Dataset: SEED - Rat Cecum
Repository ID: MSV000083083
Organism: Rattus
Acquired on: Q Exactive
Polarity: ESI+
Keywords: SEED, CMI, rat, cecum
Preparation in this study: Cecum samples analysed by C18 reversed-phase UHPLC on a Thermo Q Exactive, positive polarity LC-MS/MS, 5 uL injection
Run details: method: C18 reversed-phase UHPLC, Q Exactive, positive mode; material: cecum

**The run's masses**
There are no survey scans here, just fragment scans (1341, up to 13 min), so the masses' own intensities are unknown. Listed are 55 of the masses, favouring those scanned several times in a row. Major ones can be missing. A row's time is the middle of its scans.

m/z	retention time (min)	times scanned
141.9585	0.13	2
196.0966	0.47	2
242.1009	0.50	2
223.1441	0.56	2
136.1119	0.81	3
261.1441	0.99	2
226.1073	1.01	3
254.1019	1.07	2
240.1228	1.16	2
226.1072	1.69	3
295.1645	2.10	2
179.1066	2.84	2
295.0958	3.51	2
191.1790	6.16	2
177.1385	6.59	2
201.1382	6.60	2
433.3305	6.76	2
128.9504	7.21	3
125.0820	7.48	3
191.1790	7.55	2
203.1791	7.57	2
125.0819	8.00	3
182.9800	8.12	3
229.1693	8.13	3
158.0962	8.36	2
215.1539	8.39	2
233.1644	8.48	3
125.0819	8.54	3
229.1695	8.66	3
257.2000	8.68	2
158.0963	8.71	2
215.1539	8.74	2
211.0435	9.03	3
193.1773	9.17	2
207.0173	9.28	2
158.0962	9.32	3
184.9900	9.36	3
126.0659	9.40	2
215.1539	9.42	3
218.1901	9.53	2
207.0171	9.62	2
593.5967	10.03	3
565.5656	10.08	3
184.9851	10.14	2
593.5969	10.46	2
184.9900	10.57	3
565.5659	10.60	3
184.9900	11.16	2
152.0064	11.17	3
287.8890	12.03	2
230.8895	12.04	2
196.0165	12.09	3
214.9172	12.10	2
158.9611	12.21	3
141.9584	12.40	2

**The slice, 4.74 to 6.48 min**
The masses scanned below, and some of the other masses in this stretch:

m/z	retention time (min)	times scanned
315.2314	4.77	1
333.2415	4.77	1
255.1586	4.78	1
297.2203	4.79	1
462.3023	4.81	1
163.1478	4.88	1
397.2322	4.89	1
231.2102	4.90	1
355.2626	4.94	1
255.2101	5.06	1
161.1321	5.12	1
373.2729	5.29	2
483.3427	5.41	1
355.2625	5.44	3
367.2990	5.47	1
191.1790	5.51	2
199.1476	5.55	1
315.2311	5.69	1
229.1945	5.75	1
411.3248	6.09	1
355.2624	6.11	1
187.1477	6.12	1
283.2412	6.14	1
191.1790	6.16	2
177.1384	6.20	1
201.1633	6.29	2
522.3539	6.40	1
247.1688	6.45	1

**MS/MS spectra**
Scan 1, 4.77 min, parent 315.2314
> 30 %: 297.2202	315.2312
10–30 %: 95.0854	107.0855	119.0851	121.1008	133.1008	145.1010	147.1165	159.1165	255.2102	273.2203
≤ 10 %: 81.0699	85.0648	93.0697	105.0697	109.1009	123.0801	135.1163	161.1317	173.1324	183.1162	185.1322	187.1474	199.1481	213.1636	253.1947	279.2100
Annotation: The ion is C21H31O2+. Confidence 1.00. Likely class: Steroids and steroid derivatives.
Assigned peaks: m/z 81.0699 C6H9+ | m/z 85.0648 C5H9O+ | m/z 93.0697 C7H9+ | m/z 95.0854 C7H11+ | m/z 105.0697 C8H9+ | m/z 107.0855 C8H11+ | m/z 109.1009 C8H13+ | m/z 119.0851 C9H11+ | m/z 121.1008 C9H13+ | m/z 123.0801 C8H11O+ | m/z 133.1008 C10H13+ | m/z 135.1163 C10H15+ | m/z 145.1010 C11H13+ | m/z 147.1165 C11H15+ | m/z 159.1165 C12H15+ | m/z 161.1317 C12H17+ | m/z 173.1324 C13H17+ | m/z 183.1162 C14H15+ | m/z 185.1322 C14H17+ | m/z 187.1474 C14H19+ | m/z 199.1481 C15H19+ | m/z 213.1636 C16H21+ | m/z 253.1947 C19H25+ | m/z 255.2102 C19H27+ | m/z 273.2203 C19H29O+ | m/z 279.2100 C21H27+ | m/z 297.2202 C21H29O+ | m/z 315.2312 C21H31O2+ (precursor)

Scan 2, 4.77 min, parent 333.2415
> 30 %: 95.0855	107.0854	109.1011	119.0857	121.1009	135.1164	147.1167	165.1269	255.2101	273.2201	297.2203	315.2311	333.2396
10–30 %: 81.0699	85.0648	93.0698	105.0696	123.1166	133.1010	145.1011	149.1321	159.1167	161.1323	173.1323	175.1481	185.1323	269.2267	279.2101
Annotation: C21H33O3+; most likely C21H32O3 as [M+H]+. No structure assigned. Confidence 0.87.
Assigned peaks: m/z 81.0699 C6H9+ | m/z 85.0648 C5H9O+ | m/z 93.0698 C7H9+ | m/z 95.0855 C7H11+ | m/z 105.0696 C8H9+ | m/z 107.0854 C8H11+ | m/z 109.1011 C8H13+ | m/z 119.0857 C9H11+ | m/z 121.1009 C9H13+ | m/z 123.1166 C9H15+ | m/z 133.1010 C10H13+ | m/z 135.1164 C10H15+ | m/z 145.1011 C11H13+ | m/z 147.1167 C11H15+ | m/z 149.1321 C11H17+ | m/z 159.1167 C12H15+ | m/z 161.1323 C12H17+ | m/z 165.1269 C11H17O+ | m/z 173.1323 C13H17+ | m/z 175.1481 C13H19+ | m/z 185.1323 C14H17+ | m/z 255.2101 C19H27+ | m/z 269.2267 C20H29+ | m/z 273.2201 C19H29O+ | m/z 279.2101 C21H27+ | m/z 297.2203 C21H29O+ | m/z 315.2311 C21H31O2+ | m/z 333.2396 C21H33O3+ (precursor)
Ranked candidates for C21H32O3 [M+H]+: Alfaxalone, CC(=O)C1CCC2C3CCC4CC(O)CCC4(C)C3C(=O)CC12C (0.24) | CC(=O)C1CCC2C3CCC4CCC(O)CC4(C)C3C(=O)CC12C (0.06) | CC(=O)C1CCC2C3CCC4CCCC(O)C4(C)C3C(=O)CC12C (0.05) | CC(=O)C1CCC2C3CCC4CC(O)C(=O)CC4(C)C3CCC12C (0.05) | CC(=O)C1CCC2(C)C(CCC3C4CCC(=O)OC4(C)CCC32)C1 (in silico) (0.03) | other (0.57)

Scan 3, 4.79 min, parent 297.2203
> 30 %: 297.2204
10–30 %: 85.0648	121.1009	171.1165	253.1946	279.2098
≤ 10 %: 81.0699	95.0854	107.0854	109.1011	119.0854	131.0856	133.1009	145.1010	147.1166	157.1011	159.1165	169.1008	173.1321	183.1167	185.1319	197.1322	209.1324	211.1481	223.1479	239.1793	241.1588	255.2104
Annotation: Comes out with scan 2, and the two masses fit one molecule, C21H32O3, as [M+H]+ there and [M+H-2H2O]+ here. That would make the ion C21H29O+.
Assigned peaks: m/z 81.0699 C6H9+ | m/z 85.0648 C5H9O+ | m/z 95.0854 C7H11+ | m/z 107.0854 C8H11+ | m/z 109.1011 C8H13+ | m/z 119.0854 C9H11+ | m/z 121.1009 C9H13+ | m/z 131.0856 C10H11+ | m/z 133.1009 C10H13+ | m/z 145.1010 C11H13+ | m/z 147.1166 C11H15+ | m/z 157.1011 C12H13+ | m/z 159.1165 C12H15+ | m/z 169.1008 C13H13+ | m/z 171.1165 C13H15+ | m/z 173.1321 C13H17+ | m/z 183.1167 C14H15+ | m/z 185.1319 C14H17+ | m/z 197.1322 C15H17+ | m/z 209.1324 C16H17+ | m/z 211.1481 C16H19+ | m/z 223.1479 C17H19+ | m/z 239.1793 C18H23+ | m/z 241.1588 C17H21O+ | m/z 253.1946 C19H25+ | m/z 255.2104 C19H27+ | m/z 279.2098 C21H27+ | m/z 297.2204 C21H29O+ (precursor)

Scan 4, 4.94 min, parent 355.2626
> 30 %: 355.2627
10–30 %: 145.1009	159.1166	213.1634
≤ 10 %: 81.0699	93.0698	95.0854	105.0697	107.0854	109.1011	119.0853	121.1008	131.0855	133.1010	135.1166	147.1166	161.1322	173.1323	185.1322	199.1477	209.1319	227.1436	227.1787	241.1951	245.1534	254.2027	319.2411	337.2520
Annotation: The ion is C24H35O2+. Confidence 1.00. Likely class: Steroids and steroid derivatives.
Assigned peaks: m/z 81.0699 C6H9+ | m/z 93.0698 C7H9+ | m/z 95.0854 C7H11+ | m/z 105.0697 C8H9+ | m/z 107.0854 C8H11+ | m/z 109.1011 C8H13+ | m/z 119.0853 C9H11+ | m/z 121.1008 C9H13+ | m/z 131.0855 C10H11+ | m/z 133.1010 C10H13+ | m/z 135.1166 C10H15+ | m/z 145.1009 C11H13+ | m/z 147.1166 C11H15+ | m/z 159.1166 C12H15+ | m/z 161.1322 C12H17+ | m/z 173.1323 C13H17+ | m/z 185.1322 C14H17+ | m/z 199.1477 C15H19+ | m/z 209.1319 C16H17+ | m/z 213.1634 C16H21+ | m/z 227.1436 C16H19O+ | m/z 227.1787 C17H23+ | m/z 241.1951 C18H25+ | m/z 245.1534 C16H21O2+ | m/z 254.2027 C19H26+• | m/z 319.2411 C24H31+ | m/z 337.2520 C24H33O+ | m/z 355.2627 C24H35O2+ (precursor)

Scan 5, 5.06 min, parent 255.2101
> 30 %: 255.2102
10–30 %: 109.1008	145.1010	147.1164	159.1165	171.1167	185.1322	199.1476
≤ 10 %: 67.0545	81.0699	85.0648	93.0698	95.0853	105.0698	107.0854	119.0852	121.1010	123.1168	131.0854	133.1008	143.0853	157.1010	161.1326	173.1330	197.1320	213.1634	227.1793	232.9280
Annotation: The ion is C19H27+. Confidence 1.00.
Assigned peaks: m/z 67.0545 C5H7+ | m/z 81.0699 C6H9+ | m/z 93.0698 C7H9+ | m/z 95.0853 C7H11+ | m/z 105.0698 C8H9+ | m/z 107.0854 C8H11+ | m/z 109.1008 C8H13+ | m/z 119.0852 C9H11+ | m/z 121.1010 C9H13+ | m/z 123.1168 C9H15+ | m/z 131.0854 C10H11+ | m/z 133.1008 C10H13+ | m/z 143.0853 C11H11+ | m/z 145.1010 C11H13+ | m/z 147.1164 C11H15+ | m/z 157.1010 C12H13+ | m/z 159.1165 C12H15+ | m/z 161.1326 C12H17+ | m/z 171.1167 C13H15+ | m/z 173.1330 C13H17+ | m/z 185.1322 C14H17+ | m/z 197.1320 C15H17+ | m/z 199.1476 C15H19+ | m/z 213.1634 C16H21+ | m/z 227.1793 C17H23+ | m/z 255.2102 C19H27+ (precursor)

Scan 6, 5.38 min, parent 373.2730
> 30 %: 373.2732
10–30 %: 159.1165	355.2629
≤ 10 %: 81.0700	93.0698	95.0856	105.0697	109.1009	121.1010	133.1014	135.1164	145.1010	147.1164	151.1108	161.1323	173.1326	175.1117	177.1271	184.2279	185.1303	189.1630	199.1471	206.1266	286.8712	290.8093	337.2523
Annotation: The ion is C24H37O3+. Confidence 1.00. Likely class: Steroids and steroid derivatives.
Assigned peaks: m/z 81.0700 C6H9+ | m/z 93.0698 C7H9+ | m/z 95.0856 C7H11+ | m/z 105.0697 C8H9+ | m/z 109.1009 C8H13+ | m/z 121.1010 C9H13+ | m/z 133.1014 C10H13+ | m/z 135.1164 C10H15+ | m/z 145.1010 C11H13+ | m/z 147.1164 C11H15+ | m/z 151.1108 C10H15O+ | m/z 159.1165 C12H15+ | m/z 161.1323 C12H17+ | m/z 173.1326 C13H17+ | m/z 175.1117 C12H15O+ | m/z 177.1271 C12H17O+ | m/z 189.1630 C14H21+ | m/z 199.1471 C15H19+ | m/z 337.2523 C24H33O+ | m/z 355.2629 C24H35O2+ | m/z 373.2732 C24H37O3+ (precursor)

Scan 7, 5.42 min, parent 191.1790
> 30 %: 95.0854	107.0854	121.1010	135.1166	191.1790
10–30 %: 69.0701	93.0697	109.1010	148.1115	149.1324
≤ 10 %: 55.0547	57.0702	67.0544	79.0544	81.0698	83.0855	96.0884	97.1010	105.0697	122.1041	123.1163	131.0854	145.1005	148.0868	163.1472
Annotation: The ion is C14H23+. Confidence 1.00.
Assigned peaks: m/z 55.0547 C4H7+ | m/z 57.0702 C4H9+ | m/z 69.0701 C5H9+ | m/z 79.0544 C6H7+ | m/z 81.0698 C6H9+ | m/z 83.0855 C6H11+ | m/z 93.0697 C7H9+ | m/z 95.0854 C7H11+ | m/z 97.1010 C7H13+ | m/z 107.0854 C8H11+ | m/z 109.1010 C8H13+ | m/z 121.1010 C9H13+ | m/z 123.1163 C9H15+ | m/z 135.1166 C10H15+ | m/z 149.1324 C11H17+ | m/z 191.1790 C14H23+ (precursor)

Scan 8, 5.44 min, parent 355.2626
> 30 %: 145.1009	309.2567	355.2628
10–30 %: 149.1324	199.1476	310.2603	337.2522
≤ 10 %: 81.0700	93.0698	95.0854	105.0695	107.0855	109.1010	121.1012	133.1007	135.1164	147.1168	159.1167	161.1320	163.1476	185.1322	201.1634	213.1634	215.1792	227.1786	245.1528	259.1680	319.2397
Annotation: The ion is C24H35O2+. Confidence 1.00. Likely class: Steroids and steroid derivatives.
Assigned peaks: m/z 81.0700 C6H9+ | m/z 93.0698 C7H9+ | m/z 95.0854 C7H11+ | m/z 107.0855 C8H11+ | m/z 109.1010 C8H13+ | m/z 121.1012 C9H13+ | m/z 133.1007 C10H13+ | m/z 135.1164 C10H15+ | m/z 145.1009 C11H13+ | m/z 147.1168 C11H15+ | m/z 149.1324 C11H17+ | m/z 159.1167 C12H15+ | m/z 161.1320 C12H17+ | m/z 163.1476 C12H19+ | m/z 199.1476 C15H19+ | m/z 201.1634 C15H21+ | m/z 213.1634 C16H21+ | m/z 215.1792 C16H23+ | m/z 227.1786 C17H23+ | m/z 245.1528 C16H21O2+ | m/z 259.1680 C17H23O2+ | m/z 309.2567 C23H33+ | m/z 337.2522 C24H33O+ | m/z 355.2628 C24H35O2+ (precursor)

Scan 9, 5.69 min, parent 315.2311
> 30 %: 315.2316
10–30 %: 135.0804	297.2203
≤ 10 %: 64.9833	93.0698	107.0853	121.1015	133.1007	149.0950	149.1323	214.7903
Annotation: C21H31O2+; most likely C21H30O2 as [M+H]+. No structure assigned. Confidence 0.71. Likely class: Steroids and steroid derivatives.
Assigned peaks: m/z 93.0698 C7H9+ | m/z 107.0853 C8H11+ | m/z 121.1015 C9H13+ | m/z 133.1007 C10H13+ | m/z 135.0804 C9H11O+ | m/z 149.0950 C10H13O+ | m/z 149.1323 C11H17+ | m/z 297.2203 C21H29O+ | m/z 315.2316 C21H31O2+ (precursor)
Ranked candidates for C21H30O2 [M+H]+: CC1=CC2(C)C(=CC1=O)CCC1C2CCC2(C)C1CCC2(C)O (in silico) (0.13) | 17beta-Hydroxy-7alpha,17-dimethylandrosta-1,4-dien-3-one, CC1CC2=CC(=O)C=CC2(C)C2CCC3(C)C(CCC3(C)O)C12 (0.12) | C=CC1CC2(C)C(=CC1=O)CCC1C2CCC2(C)C(O)CCC12 (0.06) | CC12CCC3C(CCC4=CC(=O)C5CCCC43C5)C1CCC2O (0.04) | CC1=C2CCC3C(CCC4(C)C3CCC4(C)O)C2(C)C=CC1=O (in silico) (0.03) | other (0.62)

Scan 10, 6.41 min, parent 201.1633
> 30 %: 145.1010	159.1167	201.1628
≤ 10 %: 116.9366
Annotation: The ion is C15H21+. Confidence 0.98.
Assigned peaks: m/z 145.1010 C11H13+ | m/z 159.1167 C12H15+ | m/z 201.1628 C15H21+ (precursor)

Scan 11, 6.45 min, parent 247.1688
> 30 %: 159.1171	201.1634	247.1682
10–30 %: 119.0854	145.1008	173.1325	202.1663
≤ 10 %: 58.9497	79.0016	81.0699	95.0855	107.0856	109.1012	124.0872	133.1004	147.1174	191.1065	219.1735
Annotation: The ion is C16H23O2+. Confidence 1.00.
Assigned peaks: m/z 81.0699 C6H9+ | m/z 95.0855 C7H11+ | m/z 107.0856 C8H11+ | m/z 109.1012 C8H13+ | m/z 119.0854 C9H11+ | m/z 133.1004 C10H13+ | m/z 145.1008 C11H13+ | m/z 147.1174 C11H15+ | m/z 159.1171 C12H15+ | m/z 173.1325 C13H17+ | m/z 191.1065 C12H15O2+ | m/z 201.1634 C15H21+ | m/z 219.1735 C15H23O+ | m/z 247.1682 C16H23O2+ (precursor)
Ranked candidates for C16H22O2 [M+H]+: C=C1CCCC2(C)CC3OC(=O)C4(CC4)C3CC12 (0.19) | CC1=C2C3OC(=O)C(C)(C)C3CCC2(C)C=CC1 (0.03) | other (0.78)

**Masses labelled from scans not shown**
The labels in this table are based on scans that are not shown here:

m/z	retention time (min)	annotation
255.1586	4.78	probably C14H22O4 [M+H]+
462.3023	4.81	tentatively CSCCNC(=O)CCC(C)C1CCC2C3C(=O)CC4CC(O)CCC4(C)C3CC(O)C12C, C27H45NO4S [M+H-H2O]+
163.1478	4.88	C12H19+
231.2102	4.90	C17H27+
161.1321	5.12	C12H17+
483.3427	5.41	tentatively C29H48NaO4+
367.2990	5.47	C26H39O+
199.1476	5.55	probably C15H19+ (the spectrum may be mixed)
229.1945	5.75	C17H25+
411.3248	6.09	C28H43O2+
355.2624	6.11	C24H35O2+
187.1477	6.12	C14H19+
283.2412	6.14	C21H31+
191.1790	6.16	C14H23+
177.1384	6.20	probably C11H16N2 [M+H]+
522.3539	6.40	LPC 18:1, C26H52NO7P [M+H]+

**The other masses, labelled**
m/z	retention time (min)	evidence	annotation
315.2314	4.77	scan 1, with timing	probably [M+H-H2O]+ of the molecule that gives 333.2415 (C21H32O3)
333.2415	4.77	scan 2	probably C21H32O3 [M+H]+
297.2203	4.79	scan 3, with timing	probably [M+H-2H2O]+ of the molecule that gives 333.2415 (C21H32O3)
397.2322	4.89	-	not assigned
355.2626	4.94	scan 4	C24H35O2+
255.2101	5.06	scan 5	C19H27+
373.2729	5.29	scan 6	C24H37O3+
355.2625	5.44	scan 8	C24H35O2+
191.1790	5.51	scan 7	C14H23+
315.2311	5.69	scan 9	probably C21H30O2 [M+H]+
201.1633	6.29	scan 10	C15H21+
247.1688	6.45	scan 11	C16H23O2+

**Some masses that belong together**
- At 4.77 min, 3 masses probably come from one molecule, C21H32O3: 333.2415 [M+H]+, 315.2314 [M+H-H2O]+ and 297.2203 [M+H-2H2O]+.